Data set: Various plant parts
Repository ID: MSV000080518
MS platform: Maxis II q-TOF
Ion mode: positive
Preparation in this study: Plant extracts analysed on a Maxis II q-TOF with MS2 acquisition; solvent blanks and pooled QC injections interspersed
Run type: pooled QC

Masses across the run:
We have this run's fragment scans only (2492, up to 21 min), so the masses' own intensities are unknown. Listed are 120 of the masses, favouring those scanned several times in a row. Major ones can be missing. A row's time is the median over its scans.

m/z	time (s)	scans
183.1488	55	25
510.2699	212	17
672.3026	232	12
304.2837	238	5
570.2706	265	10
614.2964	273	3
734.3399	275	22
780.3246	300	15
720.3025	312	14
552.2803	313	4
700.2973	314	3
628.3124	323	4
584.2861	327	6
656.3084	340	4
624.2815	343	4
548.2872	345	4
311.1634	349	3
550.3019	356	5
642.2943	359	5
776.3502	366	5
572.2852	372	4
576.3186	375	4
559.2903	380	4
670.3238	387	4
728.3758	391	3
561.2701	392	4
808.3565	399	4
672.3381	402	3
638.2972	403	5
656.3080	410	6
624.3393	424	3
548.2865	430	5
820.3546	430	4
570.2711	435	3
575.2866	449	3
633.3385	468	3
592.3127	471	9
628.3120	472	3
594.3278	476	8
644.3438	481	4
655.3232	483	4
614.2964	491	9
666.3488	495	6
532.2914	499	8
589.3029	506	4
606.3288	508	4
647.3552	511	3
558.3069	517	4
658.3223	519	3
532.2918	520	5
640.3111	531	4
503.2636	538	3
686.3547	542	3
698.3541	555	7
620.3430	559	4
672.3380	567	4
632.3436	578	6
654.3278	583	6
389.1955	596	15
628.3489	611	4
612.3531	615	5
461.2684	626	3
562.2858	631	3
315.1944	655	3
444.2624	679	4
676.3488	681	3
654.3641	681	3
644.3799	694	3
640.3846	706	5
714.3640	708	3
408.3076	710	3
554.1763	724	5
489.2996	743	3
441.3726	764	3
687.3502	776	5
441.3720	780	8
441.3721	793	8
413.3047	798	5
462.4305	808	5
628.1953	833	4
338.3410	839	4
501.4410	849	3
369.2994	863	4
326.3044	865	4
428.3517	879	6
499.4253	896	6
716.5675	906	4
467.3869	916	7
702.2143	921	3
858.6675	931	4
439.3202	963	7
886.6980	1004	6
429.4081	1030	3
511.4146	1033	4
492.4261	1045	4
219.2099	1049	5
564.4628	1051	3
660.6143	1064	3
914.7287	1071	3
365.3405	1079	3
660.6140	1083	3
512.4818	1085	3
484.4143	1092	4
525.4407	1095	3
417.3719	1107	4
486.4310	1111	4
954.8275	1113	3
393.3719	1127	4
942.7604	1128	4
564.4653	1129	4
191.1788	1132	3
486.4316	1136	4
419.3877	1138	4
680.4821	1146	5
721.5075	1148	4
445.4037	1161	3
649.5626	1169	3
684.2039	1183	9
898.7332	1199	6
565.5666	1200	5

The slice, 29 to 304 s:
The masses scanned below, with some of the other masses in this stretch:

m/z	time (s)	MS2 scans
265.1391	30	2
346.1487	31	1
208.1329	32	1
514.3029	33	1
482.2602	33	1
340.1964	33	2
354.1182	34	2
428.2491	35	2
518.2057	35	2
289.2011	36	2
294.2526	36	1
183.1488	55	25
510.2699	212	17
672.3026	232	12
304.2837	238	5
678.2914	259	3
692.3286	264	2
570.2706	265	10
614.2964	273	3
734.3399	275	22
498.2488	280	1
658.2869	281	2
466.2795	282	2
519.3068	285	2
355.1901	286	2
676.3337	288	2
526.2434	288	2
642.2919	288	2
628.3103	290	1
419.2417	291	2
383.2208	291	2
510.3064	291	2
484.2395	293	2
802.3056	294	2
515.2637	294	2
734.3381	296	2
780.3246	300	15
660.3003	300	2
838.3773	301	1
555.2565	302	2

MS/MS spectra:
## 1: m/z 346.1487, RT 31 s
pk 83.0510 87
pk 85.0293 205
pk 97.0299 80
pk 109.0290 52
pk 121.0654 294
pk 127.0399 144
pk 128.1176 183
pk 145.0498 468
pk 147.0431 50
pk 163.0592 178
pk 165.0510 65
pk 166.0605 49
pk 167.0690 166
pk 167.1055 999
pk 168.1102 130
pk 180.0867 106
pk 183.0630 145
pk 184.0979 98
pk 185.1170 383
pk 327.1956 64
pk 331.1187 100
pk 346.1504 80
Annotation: Candidate ion formulas, none certain: C15H24NO8+ 0.58. The first would be C15H20O8 as [M+NH4]+. If C15H24NO8+: fragments: 185.1170 C10H17O3+, 184.0979 C9H14NO3+, 183.0630 C9H11O4+, 180.0867 C6H14NO5+, 167.1055 C10H15O2+, 167.0690 C9H11O3+, 163.0592 C6H11O5+, 147.0431 C9H7O2+, 145.0498 C6H9O4+, 127.0399 C6H7O3+, 121.0654 C8H9O+, 109.0290 C6H5O2+, 97.0299 C5H5O2+, 85.0293 C4H5O2+.

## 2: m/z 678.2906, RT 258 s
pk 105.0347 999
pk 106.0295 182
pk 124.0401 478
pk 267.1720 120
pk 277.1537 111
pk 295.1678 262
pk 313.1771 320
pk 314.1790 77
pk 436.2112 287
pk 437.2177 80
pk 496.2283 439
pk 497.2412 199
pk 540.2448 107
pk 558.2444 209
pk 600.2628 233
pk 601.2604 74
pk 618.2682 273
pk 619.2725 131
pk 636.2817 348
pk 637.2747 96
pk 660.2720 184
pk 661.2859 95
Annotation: C37H44NO11+; most likely C37H43NO11 as [M+H]+. No structure assigned. This scan alone may not settle the call. (p = 0.88).
Peaks:
105.0347: C7H5O+
106.0295: C6H4NO+
124.0401: C6H6NO2+
267.1720: C19H23O+
295.1678: C20H23O2+
313.1771: C20H25O3+
436.2112: C26H30NO5+
437.2177: C23H33O8+
540.2448: C26H38NO11+
558.2444: C33H36NO7+
600.2628: C35H38NO8+ (C2H6O3 lost)
601.2604: C32H41O11+ (C5H3N lost)
618.2682: C35H40NO9+ (C2H4O2 lost)
636.2817: C35H42NO10+ (C2H2O lost)
660.2720: C37H42NO10+ (H2O lost)

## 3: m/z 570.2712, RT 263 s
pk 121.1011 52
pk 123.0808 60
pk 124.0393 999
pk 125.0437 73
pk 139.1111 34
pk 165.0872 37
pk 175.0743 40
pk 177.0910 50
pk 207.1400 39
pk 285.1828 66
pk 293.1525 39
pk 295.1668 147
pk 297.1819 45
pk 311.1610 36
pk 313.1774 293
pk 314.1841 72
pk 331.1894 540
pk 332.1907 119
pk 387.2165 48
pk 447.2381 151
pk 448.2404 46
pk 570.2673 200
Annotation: C31H40NO9+; most likely C31H39NO9 as [M+H]+. No structure assigned. (p = 0.88).
Peaks:
121.1011: C9H13+
123.0808: C8H11O+
124.0393: C6H6NO2+
175.0743: C11H11O2+
177.0910: C11H13O2+
285.1828: C19H25O2+
295.1668: C20H23O2+
297.1819: C20H25O2+
313.1774: C20H25O3+
331.1894: C20H27O4+
387.2165: C23H31O5+
447.2381: C25H35O7+
570.2673: C31H40NO9+ precursor

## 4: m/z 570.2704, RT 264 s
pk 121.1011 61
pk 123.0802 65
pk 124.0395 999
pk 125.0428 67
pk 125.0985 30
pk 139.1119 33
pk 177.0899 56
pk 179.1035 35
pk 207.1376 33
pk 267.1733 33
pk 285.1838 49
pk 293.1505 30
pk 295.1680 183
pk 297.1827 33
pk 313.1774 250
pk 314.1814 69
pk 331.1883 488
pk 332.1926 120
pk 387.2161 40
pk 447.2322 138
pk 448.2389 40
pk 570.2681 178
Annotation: C31H40NO9+; most likely C31H39NO9 as [M+H]+. No structure assigned. (p = 0.88).
Peaks:
121.1011: C9H13+
123.0802: C8H11O+
124.0395: C6H6NO2+
177.0899: C11H13O2+
285.1838: C19H25O2+
295.1680: C20H23O2+
313.1774: C20H25O3+
331.1883: C20H27O4+
387.2161: C23H31O5+
447.2322: C25H35O7+
570.2681: C31H40NO9+ precursor

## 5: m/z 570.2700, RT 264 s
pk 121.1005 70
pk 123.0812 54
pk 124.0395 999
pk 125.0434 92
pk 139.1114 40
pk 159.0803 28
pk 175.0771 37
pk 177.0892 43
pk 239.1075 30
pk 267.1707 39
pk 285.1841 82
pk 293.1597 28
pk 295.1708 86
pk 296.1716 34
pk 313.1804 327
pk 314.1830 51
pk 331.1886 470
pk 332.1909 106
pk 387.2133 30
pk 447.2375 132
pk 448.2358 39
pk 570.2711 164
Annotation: C31H40NO9+; most likely C31H39NO9 as [M+H]+. No structure assigned. (p = 0.88).
Peaks:
121.1005: C9H13+
123.0812: C8H11O+
124.0395: C6H6NO2+
139.1114: C9H15O+
177.0892: C11H13O2+
285.1841: C19H25O2+
295.1708: C20H23O2+
313.1804: C20H25O3+
331.1886: C20H27O4+
447.2375: C25H35O7+
570.2711: C31H40NO9+ precursor

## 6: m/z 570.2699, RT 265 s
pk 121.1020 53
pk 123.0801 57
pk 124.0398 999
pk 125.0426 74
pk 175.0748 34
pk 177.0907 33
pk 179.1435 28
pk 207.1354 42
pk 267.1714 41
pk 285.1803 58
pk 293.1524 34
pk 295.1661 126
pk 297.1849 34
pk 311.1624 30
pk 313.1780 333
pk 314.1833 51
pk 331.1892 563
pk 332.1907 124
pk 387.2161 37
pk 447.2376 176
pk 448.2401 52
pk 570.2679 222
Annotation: C31H40NO9+; most likely C31H39NO9 as [M+H]+. No structure assigned. (p = 0.88).
Peaks:
121.1020: C9H13+
123.0801: C8H11O+
124.0398: C6H6NO2+
207.1354: C13H19O2+
267.1714: C19H23O+
295.1661: C20H23O2+
313.1780: C20H25O3+
331.1892: C20H27O4+
447.2376: C25H35O7+
570.2679: C31H40NO9+ precursor

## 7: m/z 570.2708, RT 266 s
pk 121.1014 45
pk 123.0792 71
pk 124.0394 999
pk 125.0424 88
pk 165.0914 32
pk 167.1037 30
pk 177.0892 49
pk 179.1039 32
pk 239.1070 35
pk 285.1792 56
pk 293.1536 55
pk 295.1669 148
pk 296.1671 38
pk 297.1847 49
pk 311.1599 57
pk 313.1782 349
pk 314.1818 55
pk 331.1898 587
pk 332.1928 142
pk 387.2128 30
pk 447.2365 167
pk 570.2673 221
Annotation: C31H40NO9+; most likely C31H39NO9 as [M+H]+. No structure assigned. (p = 0.88).
Peaks:
121.1014: C9H13+
123.0792: C8H11O+
124.0394: C6H6NO2+
177.0892: C11H13O2+
293.1536: C20H21O2+
295.1669: C20H23O2+
297.1847: C20H25O2+
311.1599: C20H23O3+
313.1782: C20H25O3+
331.1898: C20H27O4+
447.2365: C25H35O7+
570.2673: C31H40NO9+ precursor

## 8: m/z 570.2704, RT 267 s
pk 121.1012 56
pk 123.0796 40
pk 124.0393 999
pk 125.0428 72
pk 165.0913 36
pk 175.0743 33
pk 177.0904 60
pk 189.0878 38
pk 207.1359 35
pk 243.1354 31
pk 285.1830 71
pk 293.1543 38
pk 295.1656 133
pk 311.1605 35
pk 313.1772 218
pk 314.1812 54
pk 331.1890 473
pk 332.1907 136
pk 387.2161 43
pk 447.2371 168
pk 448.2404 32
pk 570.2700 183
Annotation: C31H40NO9+; most likely C31H39NO9 as [M+H]+. No structure assigned. (p = 0.88).
Peaks:
121.1012: C9H13+
123.0796: C8H11O+
124.0393: C6H6NO2+
177.0904: C11H13O2+
285.1830: C19H25O2+
295.1656: C20H23O2+
313.1772: C20H25O3+
331.1890: C20H27O4+
387.2161: C23H31O5+
447.2371: C25H35O7+
570.2700: C31H40NO9+ precursor

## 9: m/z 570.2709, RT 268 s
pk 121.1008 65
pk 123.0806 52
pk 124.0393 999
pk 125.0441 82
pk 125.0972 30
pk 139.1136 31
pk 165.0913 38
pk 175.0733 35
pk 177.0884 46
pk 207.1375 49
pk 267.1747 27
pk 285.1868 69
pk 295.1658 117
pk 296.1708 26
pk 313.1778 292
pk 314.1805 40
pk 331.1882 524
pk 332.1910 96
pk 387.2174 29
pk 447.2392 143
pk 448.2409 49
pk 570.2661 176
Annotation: C31H40NO9+; most likely C31H39NO9 as [M+H]+. No structure assigned. (p = 0.88).
Peaks:
121.1008: C9H13+
123.0806: C8H11O+
124.0393: C6H6NO2+
207.1375: C13H19O2+
285.1868: C19H25O2+
295.1658: C20H23O2+
313.1778: C20H25O3+
331.1882: C20H27O4+
447.2392: C25H35O7+
570.2661: C31H40NO9+ precursor

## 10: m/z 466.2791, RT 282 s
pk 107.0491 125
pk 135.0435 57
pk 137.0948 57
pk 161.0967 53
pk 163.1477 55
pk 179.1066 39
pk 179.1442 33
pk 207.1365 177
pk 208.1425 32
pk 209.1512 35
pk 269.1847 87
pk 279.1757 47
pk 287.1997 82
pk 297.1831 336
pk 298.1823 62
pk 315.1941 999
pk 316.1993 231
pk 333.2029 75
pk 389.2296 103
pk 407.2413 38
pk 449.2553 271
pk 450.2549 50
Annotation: Best ion formula, uncertain: C25H40NO7+. (p = 0.80).
Peaks:
107.0491: C7H7O+
135.0435: C8H7O2+
137.0948: C9H13O+
161.0967: C11H13O+
163.1477: C12H19+
207.1365: C13H19O2+
287.1997: C19H27O2+
298.1823: C12H28NO7+
315.1941: C20H27O3+
333.2029: C20H29O4+
389.2296: C23H33O5+ (C2H7NO2 lost)
449.2553: C25H37O7+ (NH3 lost)

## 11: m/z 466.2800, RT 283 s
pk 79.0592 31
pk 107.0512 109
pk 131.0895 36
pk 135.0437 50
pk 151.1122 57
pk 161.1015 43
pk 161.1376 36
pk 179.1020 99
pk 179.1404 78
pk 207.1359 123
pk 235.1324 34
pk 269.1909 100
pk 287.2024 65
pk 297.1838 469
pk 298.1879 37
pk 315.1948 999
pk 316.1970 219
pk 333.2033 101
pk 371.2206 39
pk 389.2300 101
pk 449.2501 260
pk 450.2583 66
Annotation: Best ion formula, uncertain: C25H40NO7+. (p = 0.80).
Peaks:
135.0437: C8H7O2+
151.1122: C10H15O+
207.1359: C13H19O2+
269.1909: C19H25O+
287.2024: C19H27O2+
315.1948: C20H27O3+
333.2033: C20H29O4+
389.2300: C23H33O5+ (C2H7NO2 lost)
449.2501: C25H37O7+ (NH3 lost)

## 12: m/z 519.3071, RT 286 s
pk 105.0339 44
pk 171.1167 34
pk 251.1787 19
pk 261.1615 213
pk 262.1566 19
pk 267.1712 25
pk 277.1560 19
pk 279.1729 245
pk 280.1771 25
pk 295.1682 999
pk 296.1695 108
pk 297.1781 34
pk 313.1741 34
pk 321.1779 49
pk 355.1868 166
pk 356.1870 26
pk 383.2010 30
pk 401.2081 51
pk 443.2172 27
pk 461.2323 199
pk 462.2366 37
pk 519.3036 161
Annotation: Candidate ion formulas, none certain: C28H43N2O7+ 0.11.

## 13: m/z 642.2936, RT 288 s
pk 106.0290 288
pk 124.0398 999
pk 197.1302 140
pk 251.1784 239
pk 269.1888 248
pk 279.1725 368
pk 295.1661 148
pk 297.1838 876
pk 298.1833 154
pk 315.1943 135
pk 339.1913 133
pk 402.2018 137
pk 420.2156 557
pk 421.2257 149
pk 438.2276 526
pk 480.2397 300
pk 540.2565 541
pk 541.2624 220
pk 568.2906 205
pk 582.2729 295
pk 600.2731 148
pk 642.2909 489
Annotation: Tentatively C=C1C(OC(C)=O)CC(OC(=O)c2cccnc2)C(C)(C)C=CC(C)C(=O)C2(OC(C)=O)CC(C)C(OC(C)=O)C2C1OC(C)=O or a related isomer (C34H43NO11, [M+H]+). (p = 0.51).
Peaks:
106.0290: C6H4NO+
124.0398: C6H6NO2+
197.1302: C15H17+
251.1784: C19H23+
269.1888: C19H25O+
279.1725: C20H23O+
295.1661: C20H23O2+
297.1838: C20H25O2+
298.1833: C12H28NO7+
315.1943: C20H27O3+
339.1913: C22H27O3+
420.2156: C26H30NO4+
480.2397: C28H34NO6+
540.2565: C30H38NO8+
568.2906: C32H42NO8+ (C2H2O3 lost)
582.2729: C32H40NO9+ (C2H4O2 lost)
600.2731: C32H42NO10+ (C2H2O lost)
642.2909: C34H44NO11+ precursor
Structure candidates for C34H43NO11 [M+H]+, most likely first:
C=C1C(OC(C)=O)CC(OC(=O)c2cccnc2)C(C)(C)C=CC(C)C(=O)C2(OC(C)=O)CC(C)C(OC(C)=O)C2C1OC(C)=O (0.27)
C=C1CC(OC(C)=O)C(OC(=O)c2cccnc2)C(C)(C)C=CC(C)C(=O)C2(OC(C)=O)CC(C)C(OC(C)=O)C2C1OC(C)=O (0.08)
something else (0.65)

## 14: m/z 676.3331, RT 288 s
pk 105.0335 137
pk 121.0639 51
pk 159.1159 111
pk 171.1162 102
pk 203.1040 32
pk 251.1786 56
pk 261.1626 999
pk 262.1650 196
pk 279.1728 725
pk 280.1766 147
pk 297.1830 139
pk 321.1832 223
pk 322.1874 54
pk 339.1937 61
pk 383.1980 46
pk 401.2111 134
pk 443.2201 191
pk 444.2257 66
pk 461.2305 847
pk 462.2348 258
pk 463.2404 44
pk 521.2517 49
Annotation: C35H50NO12+; most likely C35H46O12 as [M+NH4]+. No structure assigned. (p = 0.93).
Peaks:
105.0335: C7H5O+
121.0639: C8H9O+
159.1159: C12H15+
171.1162: C13H15+
251.1786: C19H23+
261.1626: C20H21+
279.1728: C20H23O+
297.1830: C20H25O2+
321.1832: C22H25O2+
339.1937: C22H27O3+

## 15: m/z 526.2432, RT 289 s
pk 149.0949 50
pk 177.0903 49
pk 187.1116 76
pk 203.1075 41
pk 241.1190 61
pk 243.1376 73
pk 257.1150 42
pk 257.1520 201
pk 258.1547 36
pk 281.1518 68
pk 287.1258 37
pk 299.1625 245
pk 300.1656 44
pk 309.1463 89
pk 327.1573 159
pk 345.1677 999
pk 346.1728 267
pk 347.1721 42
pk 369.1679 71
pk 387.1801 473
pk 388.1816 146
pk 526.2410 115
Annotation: C29H36NO8+; most likely C29H32O8 as [M+NH4]+. No structure assigned. (p = 0.95).
Peaks:
149.0949: C10H13O+
177.0903: C11H13O2+
187.1116: C13H15O+
203.1075: C13H15O2+
241.1190: C16H17O2+
243.1376: C16H19O2+
257.1150: C16H17O3+
257.1520: C17H21O2+
281.1518: C19H21O2+
299.1625: C19H23O3+
309.1463: C20H21O3+
327.1573: C20H23O4+
345.1677: C20H25O5+
369.1679: C22H25O5+
387.1801: C22H27O6+
526.2410: C29H36NO8+ precursor

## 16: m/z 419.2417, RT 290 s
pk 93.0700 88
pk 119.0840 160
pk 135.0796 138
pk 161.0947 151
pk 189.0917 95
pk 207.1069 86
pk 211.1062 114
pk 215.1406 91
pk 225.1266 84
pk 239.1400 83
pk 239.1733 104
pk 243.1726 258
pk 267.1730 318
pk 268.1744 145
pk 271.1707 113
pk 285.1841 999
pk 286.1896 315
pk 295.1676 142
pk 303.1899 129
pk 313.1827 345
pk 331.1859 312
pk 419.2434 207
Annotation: C24H35O6+; most likely C24H34O6 as [M+H]+. No structure assigned. (p = 0.81).
Peaks:
93.0700: C7H9+
119.0840: C9H11+
135.0796: C9H11O+
161.0947: C11H13O+
189.0917: C12H13O2+
215.1406: C15H19O+
225.1266: C16H17O+
239.1400: C17H19O+
243.1726: C17H23O+
267.1730: C19H23O+
271.1707: C18H23O2+
285.1841: C19H25O2+
313.1827: C20H25O3+
331.1859: C20H27O4+ (C4H8O2 lost)
419.2434: C24H35O6+ precursor

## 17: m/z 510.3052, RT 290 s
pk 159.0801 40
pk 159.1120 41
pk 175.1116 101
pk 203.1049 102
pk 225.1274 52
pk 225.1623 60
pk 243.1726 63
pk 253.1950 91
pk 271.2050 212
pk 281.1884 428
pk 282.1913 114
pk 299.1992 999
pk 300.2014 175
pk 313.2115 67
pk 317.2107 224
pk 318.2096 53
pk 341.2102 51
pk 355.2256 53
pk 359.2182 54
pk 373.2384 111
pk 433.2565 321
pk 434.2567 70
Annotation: C27H44NO8+; most likely C27H40O8 as [M+NH4]+. No structure assigned. (p = 0.98).
Peaks:
175.1116: C12H15O+
203.1049: C13H15O2+
225.1274: C16H17O+
225.1623: C17H21+
243.1726: C17H23O+
253.1950: C19H25+
271.2050: C19H27O+
299.1992: C20H27O2+
317.2107: C20H29O3+
359.2182: C22H31O4+
373.2384: C23H33O4+
433.2565: C25H37O6+ (C2H7NO2 lost)
434.2567: C24H36NO6+ (C3H8O2 lost)

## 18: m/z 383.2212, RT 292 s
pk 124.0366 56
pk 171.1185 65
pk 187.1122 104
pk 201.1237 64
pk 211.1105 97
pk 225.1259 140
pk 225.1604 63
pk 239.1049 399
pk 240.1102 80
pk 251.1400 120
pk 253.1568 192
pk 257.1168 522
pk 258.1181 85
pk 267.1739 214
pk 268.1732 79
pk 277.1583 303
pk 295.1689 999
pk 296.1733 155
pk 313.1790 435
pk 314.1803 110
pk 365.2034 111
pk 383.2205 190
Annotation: Best ion formula, uncertain: C24H31O4+. (p = 0.89).
Peaks:
171.1185: C13H15+
187.1122: C13H15O+
211.1105: C15H15O+
225.1259: C16H17O+
239.1049: C16H15O2+
251.1400: C18H19O+
253.1568: C18H21O+
257.1168: C16H17O3+
267.1739: C19H23O+
277.1583: C20H21O+
295.1689: C20H23O2+ (C4H8O2 lost)
313.1790: C20H25O3+ (C4H6O lost)
383.2205: C24H31O4+ precursor

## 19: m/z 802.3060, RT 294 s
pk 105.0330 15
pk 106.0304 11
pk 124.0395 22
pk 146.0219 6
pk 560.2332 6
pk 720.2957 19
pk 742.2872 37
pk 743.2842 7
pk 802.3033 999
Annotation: Best ion formula, uncertain: C41H49NNaO14+. (p = 0.62).
Peaks:
105.0330: C7H5O+
106.0304: C6H4NO+
124.0395: C6H6NO2+
802.3033: C41H49NNaO14+ precursor
Structure candidates for C41H49NO14 [M+Na]+, most likely first:
Jatrophane 5, C=C1C(OC(C)=O)C(O)C(OC(=O)c2cccnc2)C(C)(C)C=CC(C)C(OC(C)=O)C2(O)CC(C)(OC(C)=O)C(OC(=O)c3ccccc3)C2C1OC(C)=O (0.35)
something else (0.65)

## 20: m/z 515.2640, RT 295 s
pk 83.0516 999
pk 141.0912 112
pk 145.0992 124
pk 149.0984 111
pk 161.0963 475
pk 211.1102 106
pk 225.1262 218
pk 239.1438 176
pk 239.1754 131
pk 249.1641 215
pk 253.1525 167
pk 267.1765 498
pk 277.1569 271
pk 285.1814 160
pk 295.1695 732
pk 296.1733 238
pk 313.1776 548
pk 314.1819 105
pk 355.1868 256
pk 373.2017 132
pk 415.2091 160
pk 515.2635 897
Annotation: C27H40NaO8+; most likely C27H40O8 as [M+Na]+. No structure assigned. This ion alone may not settle the call. (p = 0.88).
Peaks:
141.0912: C8H13O2+
161.0963: C11H13O+
239.1438: C17H19O+
249.1641: C19H21+
515.2635: C27H40NaO8+ precursor

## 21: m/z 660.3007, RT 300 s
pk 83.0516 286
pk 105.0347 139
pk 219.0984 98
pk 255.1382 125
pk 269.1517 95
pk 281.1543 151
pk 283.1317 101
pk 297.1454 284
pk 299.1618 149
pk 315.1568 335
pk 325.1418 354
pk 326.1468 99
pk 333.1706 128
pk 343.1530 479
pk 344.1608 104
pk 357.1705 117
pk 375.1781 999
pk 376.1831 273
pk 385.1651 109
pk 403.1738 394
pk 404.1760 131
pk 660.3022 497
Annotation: Candidate ion formulas, none certain: C34H46NO12+ 0.18.

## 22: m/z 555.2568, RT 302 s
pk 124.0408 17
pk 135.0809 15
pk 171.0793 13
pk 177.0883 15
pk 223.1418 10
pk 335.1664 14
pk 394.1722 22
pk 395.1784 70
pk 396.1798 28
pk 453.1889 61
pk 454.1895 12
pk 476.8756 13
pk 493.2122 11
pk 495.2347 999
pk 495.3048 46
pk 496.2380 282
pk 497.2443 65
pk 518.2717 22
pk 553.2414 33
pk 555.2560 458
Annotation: Best ion formula, uncertain: C31H39O9+. This ion alone may not settle the call. (p = 0.85).
Peaks:
453.1889: C26H29O7+
495.2347: C29H35O7+ (C2H4O2 lost)
555.2560: C31H39O9+ precursor

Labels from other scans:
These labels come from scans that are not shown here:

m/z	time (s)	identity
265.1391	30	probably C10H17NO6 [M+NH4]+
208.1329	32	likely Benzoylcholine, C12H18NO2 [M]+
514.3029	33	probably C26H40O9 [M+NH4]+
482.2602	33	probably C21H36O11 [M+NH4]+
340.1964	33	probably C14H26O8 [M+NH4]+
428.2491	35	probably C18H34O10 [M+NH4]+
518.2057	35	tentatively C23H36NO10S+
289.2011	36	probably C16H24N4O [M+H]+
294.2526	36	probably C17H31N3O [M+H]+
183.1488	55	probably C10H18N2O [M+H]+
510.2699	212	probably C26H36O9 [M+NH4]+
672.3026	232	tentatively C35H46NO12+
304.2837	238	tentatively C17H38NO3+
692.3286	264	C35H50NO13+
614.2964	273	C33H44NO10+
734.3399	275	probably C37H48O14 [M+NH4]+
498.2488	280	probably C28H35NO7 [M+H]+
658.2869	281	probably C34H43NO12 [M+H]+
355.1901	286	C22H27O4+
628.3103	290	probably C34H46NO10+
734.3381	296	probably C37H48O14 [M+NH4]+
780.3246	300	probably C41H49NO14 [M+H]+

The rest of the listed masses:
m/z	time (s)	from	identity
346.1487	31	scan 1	unknown
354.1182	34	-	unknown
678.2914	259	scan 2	probably C37H43NO11 [M+H]+
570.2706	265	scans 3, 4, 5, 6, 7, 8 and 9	probably C31H39NO9 [M+H]+
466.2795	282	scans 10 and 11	tentatively C25H40NO7+
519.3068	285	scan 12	unknown
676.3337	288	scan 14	probably C35H46O12 [M+NH4]+
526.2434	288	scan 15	probably C29H32O8 [M+NH4]+
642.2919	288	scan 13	tentatively C=C1C(OC(C)=O)CC(OC(=O)c2cccnc2)C(C)(C)C=CC(C)C(=O)C2(OC(C)=O)CC(C)C(OC(C)=O)C2C1OC(C)=O or an isomer, C34H43NO11 [M+H]+
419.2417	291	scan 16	probably C24H34O6 [M+H]+
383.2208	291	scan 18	tentatively C24H31O4+
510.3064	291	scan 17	probably C27H40O8 [M+NH4]+
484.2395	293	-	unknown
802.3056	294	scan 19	tentatively C41H49NNaO14+
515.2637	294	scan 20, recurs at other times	probably C27H40O8 [M+Na]+ (perhaps background, or a peak's tail)
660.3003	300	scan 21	unknown
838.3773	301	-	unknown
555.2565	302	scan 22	tentatively C31H39O9+